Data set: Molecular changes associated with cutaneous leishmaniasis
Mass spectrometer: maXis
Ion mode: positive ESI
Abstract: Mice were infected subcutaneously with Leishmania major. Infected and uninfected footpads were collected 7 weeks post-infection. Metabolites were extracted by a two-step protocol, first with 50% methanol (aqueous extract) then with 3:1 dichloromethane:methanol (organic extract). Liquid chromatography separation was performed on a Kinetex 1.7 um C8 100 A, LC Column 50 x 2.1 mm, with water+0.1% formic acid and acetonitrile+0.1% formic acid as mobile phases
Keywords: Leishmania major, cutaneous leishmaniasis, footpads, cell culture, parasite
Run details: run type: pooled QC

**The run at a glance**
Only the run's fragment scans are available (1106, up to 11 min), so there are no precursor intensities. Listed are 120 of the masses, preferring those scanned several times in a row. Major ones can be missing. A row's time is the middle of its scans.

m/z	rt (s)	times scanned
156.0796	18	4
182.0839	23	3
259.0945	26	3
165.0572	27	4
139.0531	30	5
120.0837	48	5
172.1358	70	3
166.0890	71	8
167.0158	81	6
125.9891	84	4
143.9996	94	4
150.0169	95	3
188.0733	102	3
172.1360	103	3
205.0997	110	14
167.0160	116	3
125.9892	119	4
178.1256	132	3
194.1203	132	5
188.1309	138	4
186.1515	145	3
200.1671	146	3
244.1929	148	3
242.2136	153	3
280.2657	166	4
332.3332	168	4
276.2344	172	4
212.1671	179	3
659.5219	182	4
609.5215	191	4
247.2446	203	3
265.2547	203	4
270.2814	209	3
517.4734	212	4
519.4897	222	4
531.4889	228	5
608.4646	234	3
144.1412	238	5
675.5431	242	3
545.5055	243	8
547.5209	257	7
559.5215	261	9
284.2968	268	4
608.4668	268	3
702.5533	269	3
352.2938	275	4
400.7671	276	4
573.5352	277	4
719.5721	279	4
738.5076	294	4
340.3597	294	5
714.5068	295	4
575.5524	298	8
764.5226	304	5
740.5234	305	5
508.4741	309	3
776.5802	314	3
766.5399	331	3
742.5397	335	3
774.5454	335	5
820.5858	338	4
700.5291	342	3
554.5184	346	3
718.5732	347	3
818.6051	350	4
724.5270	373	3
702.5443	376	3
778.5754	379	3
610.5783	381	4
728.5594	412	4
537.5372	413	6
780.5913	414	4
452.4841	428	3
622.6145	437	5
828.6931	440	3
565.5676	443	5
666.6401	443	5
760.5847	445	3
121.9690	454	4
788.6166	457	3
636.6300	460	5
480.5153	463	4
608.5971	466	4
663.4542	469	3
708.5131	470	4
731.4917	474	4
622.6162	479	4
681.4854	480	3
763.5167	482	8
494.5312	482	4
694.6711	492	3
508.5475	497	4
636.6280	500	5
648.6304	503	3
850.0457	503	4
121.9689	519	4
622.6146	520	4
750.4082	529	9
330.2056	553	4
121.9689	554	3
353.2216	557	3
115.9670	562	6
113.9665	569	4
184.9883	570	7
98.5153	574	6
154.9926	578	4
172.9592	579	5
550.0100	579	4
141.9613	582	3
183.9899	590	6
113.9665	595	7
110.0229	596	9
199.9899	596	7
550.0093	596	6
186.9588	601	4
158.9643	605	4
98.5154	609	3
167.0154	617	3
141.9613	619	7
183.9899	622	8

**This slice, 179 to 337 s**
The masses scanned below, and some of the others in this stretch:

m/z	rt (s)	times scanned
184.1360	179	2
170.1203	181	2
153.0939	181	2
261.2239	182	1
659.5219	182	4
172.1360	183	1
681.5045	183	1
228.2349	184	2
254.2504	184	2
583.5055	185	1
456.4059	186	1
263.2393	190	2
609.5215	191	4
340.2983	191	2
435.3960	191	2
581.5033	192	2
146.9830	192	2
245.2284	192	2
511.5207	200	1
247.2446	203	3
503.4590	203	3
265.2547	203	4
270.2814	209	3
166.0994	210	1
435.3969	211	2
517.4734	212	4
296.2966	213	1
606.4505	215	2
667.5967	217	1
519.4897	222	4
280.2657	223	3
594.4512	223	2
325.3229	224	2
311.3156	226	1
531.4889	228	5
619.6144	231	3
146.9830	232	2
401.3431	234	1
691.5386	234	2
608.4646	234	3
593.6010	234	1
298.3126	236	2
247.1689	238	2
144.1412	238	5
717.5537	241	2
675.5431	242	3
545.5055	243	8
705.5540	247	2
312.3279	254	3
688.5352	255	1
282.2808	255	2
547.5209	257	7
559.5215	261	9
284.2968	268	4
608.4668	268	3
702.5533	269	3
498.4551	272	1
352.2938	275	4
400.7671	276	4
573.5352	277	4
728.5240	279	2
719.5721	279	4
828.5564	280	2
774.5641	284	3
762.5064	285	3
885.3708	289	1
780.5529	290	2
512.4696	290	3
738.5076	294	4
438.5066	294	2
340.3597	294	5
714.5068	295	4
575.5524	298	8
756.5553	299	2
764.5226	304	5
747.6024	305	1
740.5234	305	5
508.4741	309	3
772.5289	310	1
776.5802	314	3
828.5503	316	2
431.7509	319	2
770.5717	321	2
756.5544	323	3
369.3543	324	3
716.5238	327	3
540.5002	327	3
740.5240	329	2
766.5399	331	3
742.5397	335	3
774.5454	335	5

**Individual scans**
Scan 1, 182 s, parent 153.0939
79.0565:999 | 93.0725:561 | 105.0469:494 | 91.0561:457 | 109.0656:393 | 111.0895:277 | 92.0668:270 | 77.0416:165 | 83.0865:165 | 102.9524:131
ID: Neutral losses: C2H4O2 to 93.0725. Fragments with one fitting formula: 83.0865 C6H11+. No confident formula. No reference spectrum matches.

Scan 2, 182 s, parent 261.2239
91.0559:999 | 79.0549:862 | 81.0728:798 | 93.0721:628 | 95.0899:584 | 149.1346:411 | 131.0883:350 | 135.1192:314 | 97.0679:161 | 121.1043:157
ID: Fragments with one fitting formula: 79.0549 C6H7+. No confident formula. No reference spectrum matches.

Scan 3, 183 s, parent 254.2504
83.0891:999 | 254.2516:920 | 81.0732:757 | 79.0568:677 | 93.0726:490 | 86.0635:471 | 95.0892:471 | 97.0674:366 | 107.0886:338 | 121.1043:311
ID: No confident formula. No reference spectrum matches.

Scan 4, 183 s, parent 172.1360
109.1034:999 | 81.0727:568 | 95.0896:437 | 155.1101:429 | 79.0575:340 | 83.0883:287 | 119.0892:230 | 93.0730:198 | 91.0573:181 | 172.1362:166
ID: Neutral losses: NH3 to 155.1101, C3H9NO2 to 81.0727. No confident formula. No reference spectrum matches.

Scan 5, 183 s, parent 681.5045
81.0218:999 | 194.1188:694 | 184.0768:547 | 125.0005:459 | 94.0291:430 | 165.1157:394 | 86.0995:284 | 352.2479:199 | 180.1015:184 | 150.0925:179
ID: Fragments with one fitting formula: 150.0925 C9H12NO+. No confident formula. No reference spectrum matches.

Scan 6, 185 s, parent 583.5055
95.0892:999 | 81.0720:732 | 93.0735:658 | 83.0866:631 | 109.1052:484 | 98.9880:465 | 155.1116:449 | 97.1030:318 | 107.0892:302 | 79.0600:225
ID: Fragments with one fitting formula: 83.0866 C6H11+. No confident formula. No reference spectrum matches.

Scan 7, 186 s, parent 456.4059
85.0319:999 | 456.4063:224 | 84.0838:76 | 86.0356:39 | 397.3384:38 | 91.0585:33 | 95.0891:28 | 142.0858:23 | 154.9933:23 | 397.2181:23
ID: Composition C27H54NO4+; not identified further. A better scan would help confirm this. Some main peaks are unassigned, so the spectrum may be mixed.

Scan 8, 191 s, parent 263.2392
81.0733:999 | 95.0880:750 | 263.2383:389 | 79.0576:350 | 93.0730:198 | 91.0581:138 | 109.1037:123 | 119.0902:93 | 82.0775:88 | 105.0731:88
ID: Composition C18H31O+; not identified further. Some main peaks are unassigned, so the spectrum may be mixed.

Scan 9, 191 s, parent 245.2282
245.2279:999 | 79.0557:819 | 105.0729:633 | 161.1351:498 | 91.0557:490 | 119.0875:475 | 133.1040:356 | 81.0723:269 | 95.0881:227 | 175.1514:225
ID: Tentative composition C18H29+. This ion alone may not settle the call. Some main peaks are unassigned, so the spectrum may be mixed.

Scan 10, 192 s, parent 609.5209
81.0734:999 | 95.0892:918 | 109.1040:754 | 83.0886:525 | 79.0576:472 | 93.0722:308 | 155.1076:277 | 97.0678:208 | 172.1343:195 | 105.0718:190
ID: Fragments with one fitting formula: 172.1343 C9H18NO2+, 155.1076 C9H15O2+. No confident formula. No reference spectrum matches.

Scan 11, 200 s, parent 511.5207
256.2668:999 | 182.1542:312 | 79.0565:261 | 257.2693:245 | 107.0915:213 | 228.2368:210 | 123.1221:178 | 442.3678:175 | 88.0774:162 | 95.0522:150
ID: Composition C32H67N2O2+; not identified further. A better scan would help confirm this. Some main peaks are unassigned, so the spectrum may be mixed.

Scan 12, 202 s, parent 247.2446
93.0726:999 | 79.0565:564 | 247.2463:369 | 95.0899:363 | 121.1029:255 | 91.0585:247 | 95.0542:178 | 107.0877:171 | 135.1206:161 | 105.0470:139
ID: No confident formula. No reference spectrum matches.

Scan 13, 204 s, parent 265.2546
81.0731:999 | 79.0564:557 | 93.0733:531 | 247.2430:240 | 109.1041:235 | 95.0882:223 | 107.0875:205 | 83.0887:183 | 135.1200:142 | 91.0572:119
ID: Neutral losses: H2O to 247.2430. No confident formula. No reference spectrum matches.

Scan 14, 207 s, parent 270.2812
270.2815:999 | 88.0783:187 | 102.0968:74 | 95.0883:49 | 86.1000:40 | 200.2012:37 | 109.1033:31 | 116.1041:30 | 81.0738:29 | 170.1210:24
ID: No confident formula. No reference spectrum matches.

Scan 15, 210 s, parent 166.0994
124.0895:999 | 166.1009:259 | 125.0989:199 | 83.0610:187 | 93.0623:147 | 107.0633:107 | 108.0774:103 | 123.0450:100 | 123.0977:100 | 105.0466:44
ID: Neutral losses: C2H2O to 124.0895. Fragments with one fitting formula: 123.0450 C7H7O2+, 83.0610 C4H7N2+. No confident formula. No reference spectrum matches.

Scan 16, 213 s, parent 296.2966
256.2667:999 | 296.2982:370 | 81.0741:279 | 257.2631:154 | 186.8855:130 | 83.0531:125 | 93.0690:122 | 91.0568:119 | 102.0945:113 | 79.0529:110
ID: Tentative composition C19H38NO+. A better scan would help confirm this. Some main peaks are unassigned, so the spectrum may be mixed.

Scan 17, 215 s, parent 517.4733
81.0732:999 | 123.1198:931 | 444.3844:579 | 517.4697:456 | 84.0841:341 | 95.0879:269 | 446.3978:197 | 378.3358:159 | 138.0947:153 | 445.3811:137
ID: Tentative composition C33H61N2O2+. Some main peaks are unassigned, so the spectrum may be mixed.

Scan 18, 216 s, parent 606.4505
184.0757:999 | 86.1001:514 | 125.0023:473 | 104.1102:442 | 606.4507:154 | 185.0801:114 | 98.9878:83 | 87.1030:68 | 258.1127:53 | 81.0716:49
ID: Probably LPC 24:1, C32H64NO7P, as [M+H]+. Estimated probability 0.73.
Peak formulas, by exact mass:
  184.0757 = C12H10NO+
  606.4507 = C32H65NO7P+ precursor

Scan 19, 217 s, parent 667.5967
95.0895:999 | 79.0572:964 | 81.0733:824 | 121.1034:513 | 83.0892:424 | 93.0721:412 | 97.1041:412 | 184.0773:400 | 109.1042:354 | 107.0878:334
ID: Tentative composition C40H79N2O5+. Some main peaks are unassigned, so the spectrum may be mixed.

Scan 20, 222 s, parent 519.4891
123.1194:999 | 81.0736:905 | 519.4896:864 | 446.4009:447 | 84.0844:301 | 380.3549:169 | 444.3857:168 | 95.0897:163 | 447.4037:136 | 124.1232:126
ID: Tentative composition C33H63N2O2+. Some main peaks are unassigned, so the spectrum may be mixed.

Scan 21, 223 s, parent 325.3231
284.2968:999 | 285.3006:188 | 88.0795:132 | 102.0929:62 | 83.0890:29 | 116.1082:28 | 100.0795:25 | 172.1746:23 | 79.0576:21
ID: Candidate ion formulas, none certain: C20H41N2O+ 0.12. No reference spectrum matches.

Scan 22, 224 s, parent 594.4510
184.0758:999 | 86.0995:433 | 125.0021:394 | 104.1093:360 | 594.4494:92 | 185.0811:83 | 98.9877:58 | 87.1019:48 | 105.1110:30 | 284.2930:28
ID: C31H65NO7P+; most likely C31H64NO7P as [M+H]+. No structure assigned. Estimated probability 0.97. Likely class: Glycerophospholipids.
Peak formulas, by exact mass:
  184.0758 = C12H10NO+
  594.4494 = C31H65NO7P+ precursor

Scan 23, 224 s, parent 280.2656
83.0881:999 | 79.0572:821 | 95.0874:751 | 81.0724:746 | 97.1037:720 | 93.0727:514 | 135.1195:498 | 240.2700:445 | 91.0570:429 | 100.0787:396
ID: Tentative composition C18H34NO+. A better scan would help confirm this. Some main peaks are unassigned, so the spectrum may be mixed.

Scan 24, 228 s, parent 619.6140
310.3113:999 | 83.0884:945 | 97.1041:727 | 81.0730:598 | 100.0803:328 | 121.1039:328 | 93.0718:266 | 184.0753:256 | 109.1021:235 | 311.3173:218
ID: Tentative composition C40H79N2O2+. A better scan would help confirm this. Some main peaks are unassigned, so the spectrum may be mixed.

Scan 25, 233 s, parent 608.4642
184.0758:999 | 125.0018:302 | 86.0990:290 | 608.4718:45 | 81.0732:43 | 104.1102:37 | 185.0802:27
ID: C32H67NO7P+; most likely C32H66NO7P as [M+H]+. No structure assigned. Estimated probability 0.93. Likely class: Glycerophospholipids.
Peak formulas, by exact mass:
  184.0758 = C12H10NO+
  608.4718 = C32H67NO7P+ precursor

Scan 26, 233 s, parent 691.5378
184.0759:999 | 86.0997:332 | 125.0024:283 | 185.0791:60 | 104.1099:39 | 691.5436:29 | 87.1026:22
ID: Tentative composition C37H76N2O7P+. Estimated probability 0.62.
Peak formulas, by exact mass:
  184.0759 = C12H10NO+
  691.5436 = C37H76N2O7P+ precursor

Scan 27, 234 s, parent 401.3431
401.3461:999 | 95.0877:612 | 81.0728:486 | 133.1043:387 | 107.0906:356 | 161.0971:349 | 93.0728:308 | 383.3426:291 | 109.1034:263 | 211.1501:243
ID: No confident formula. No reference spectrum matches.

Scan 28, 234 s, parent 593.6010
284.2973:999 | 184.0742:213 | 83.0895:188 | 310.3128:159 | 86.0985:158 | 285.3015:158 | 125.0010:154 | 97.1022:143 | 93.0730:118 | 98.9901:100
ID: Fragments with one fitting formula: 97.1022 C7H13+. Candidate ion formulas, none certain: C38H77N2O2+ 0.40. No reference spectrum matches.

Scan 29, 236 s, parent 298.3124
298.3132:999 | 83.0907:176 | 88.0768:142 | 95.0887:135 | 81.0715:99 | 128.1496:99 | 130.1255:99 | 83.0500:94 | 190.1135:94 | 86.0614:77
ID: Tentative composition C19H40NO+. A better scan would help confirm this.

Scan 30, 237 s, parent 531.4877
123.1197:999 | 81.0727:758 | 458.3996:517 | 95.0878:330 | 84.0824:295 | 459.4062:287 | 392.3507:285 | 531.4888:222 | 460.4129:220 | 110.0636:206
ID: No confident formula. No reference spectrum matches.

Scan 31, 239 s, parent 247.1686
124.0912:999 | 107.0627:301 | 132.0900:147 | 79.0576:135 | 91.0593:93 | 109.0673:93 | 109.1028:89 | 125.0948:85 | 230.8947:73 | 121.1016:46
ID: Tentative composition C12H19N6+. A better scan would help confirm this. Some main peaks are unassigned, so the spectrum may be mixed.

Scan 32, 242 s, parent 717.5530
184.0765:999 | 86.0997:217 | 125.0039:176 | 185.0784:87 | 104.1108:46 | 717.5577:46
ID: Tentative composition C39H78N2O7P+.
Peak formulas, by exact mass:
  184.0765 = C12H10NO+
  717.5577 = C39H78N2O7P+ precursor

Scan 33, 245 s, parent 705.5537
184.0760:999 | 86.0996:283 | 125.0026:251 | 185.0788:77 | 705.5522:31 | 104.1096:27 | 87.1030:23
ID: C38H78N2O7P+; most likely C38H77N2O7P as [M+H]+. No structure assigned. Estimated probability 0.73.
Peak formulas, by exact mass:
  184.0760 = C12H10NO+
  705.5522 = C38H78N2O7P+ precursor

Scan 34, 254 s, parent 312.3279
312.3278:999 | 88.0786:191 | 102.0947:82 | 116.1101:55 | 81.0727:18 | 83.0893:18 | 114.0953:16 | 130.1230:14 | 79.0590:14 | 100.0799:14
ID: Composition C20H42NO+; not identified further.

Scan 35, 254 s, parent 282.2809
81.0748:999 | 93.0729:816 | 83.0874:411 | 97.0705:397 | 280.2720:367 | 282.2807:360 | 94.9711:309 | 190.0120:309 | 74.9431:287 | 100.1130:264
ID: Tentative composition C18H36NO+. A better scan would help confirm this. Some main peaks are unassigned, so the spectrum may be mixed.

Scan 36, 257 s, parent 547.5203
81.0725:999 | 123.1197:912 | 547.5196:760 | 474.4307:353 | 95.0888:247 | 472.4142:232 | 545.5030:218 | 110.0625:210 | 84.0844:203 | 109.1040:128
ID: Tentative composition C35H67N2O2+. Some main peaks are unassigned, so the spectrum may be mixed.

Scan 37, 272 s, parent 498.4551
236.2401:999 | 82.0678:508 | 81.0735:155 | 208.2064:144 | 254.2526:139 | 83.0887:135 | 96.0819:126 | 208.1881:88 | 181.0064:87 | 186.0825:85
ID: Tentative composition C30H60NO4+. A better scan would help confirm this. Some main peaks are unassigned, so the spectrum may be mixed.

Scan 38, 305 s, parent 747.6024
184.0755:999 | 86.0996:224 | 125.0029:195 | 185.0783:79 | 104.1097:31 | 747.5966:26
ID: Candidate ion formulas, none certain: C41H84N2O7P+ 0.25. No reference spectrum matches.

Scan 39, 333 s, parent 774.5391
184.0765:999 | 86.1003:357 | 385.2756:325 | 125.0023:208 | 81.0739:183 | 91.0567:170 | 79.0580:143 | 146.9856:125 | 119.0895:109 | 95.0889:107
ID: Composition C45H77NO7P+; not identified further. Estimated probability 0.93. Likely class: Glycerophospholipids. A better scan would help confirm this.
Peak formulas, by exact mass:
  146.9856 = C4H4O4P+
  184.0765 = C12H10NO+
  385.2756 = C25H37O3+

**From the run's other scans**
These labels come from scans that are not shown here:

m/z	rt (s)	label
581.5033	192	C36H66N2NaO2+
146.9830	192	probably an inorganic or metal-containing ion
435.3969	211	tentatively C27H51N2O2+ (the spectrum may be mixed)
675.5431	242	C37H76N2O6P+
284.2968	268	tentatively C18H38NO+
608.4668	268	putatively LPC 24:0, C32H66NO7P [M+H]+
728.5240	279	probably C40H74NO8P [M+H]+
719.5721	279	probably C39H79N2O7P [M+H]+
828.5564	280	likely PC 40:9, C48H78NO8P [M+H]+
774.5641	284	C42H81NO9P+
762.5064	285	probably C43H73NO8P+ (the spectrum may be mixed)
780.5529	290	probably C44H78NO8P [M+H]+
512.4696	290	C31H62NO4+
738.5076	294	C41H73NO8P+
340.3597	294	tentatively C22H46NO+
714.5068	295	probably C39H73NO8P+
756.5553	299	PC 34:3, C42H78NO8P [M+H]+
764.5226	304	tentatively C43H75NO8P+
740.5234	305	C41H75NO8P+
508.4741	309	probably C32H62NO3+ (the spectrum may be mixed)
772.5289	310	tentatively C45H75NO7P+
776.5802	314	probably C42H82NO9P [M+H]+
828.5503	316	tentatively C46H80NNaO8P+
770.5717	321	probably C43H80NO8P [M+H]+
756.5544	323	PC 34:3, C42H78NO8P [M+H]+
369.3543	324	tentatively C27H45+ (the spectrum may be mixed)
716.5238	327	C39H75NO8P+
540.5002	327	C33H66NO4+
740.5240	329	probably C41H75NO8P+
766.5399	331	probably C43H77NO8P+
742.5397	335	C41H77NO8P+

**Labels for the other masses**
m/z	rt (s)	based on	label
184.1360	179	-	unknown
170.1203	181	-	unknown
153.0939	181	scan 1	unknown
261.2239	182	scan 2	unknown
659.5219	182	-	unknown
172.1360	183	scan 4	unknown
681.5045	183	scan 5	unknown
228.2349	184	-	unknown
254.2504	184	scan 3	unknown
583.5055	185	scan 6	unknown
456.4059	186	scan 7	probably C27H54NO4+ (the spectrum may be mixed)
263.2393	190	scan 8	probably C18H31O+ (the spectrum may be mixed)
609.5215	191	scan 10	unknown
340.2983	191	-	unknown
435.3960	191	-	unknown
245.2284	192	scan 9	tentatively C18H29+ (the spectrum may be mixed)
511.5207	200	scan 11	probably C32H67N2O2+ (the spectrum may be mixed)
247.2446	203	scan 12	unknown
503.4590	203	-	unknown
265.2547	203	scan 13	unknown
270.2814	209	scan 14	unknown
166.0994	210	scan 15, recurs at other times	unknown (perhaps background, or a peak's tail)
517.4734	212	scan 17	tentatively C33H61N2O2+ (the spectrum may be mixed)
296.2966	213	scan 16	tentatively C19H38NO+ (the spectrum may be mixed)
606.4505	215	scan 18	likely LPC 24:1, C32H64NO7P [M+H]+
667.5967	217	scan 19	tentatively C40H79N2O5+ (the spectrum may be mixed)
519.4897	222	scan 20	tentatively C33H63N2O2+ (the spectrum may be mixed)
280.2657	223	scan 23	tentatively C18H34NO+ (the spectrum may be mixed)
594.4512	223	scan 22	probably C31H64NO7P [M+H]+
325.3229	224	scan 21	unknown
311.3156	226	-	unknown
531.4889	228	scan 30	unknown
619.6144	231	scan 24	tentatively C40H79N2O2+ (the spectrum may be mixed)
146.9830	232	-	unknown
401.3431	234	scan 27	unknown
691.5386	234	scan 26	tentatively C37H76N2O7P+
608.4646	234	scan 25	probably C32H66NO7P [M+H]+
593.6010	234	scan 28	unknown
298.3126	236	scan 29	tentatively C19H40NO+
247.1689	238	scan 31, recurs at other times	tentatively C12H19N6+ (the spectrum may be mixed) (perhaps background, or a peak's tail)
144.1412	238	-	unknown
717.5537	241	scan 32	tentatively C39H78N2O7P+
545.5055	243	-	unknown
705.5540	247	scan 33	probably C38H77N2O7P [M+H]+
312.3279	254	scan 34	probably C20H42NO+
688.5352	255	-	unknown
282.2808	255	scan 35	tentatively C18H36NO+ (the spectrum may be mixed)
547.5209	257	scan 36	tentatively C35H67N2O2+ (the spectrum may be mixed)
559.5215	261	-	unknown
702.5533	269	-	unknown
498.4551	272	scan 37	tentatively C30H60NO4+ (the spectrum may be mixed)
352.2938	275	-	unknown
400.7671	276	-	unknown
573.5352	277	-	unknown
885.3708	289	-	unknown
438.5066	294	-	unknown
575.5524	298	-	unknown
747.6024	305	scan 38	unknown
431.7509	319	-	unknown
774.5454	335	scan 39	probably C45H77NO7P+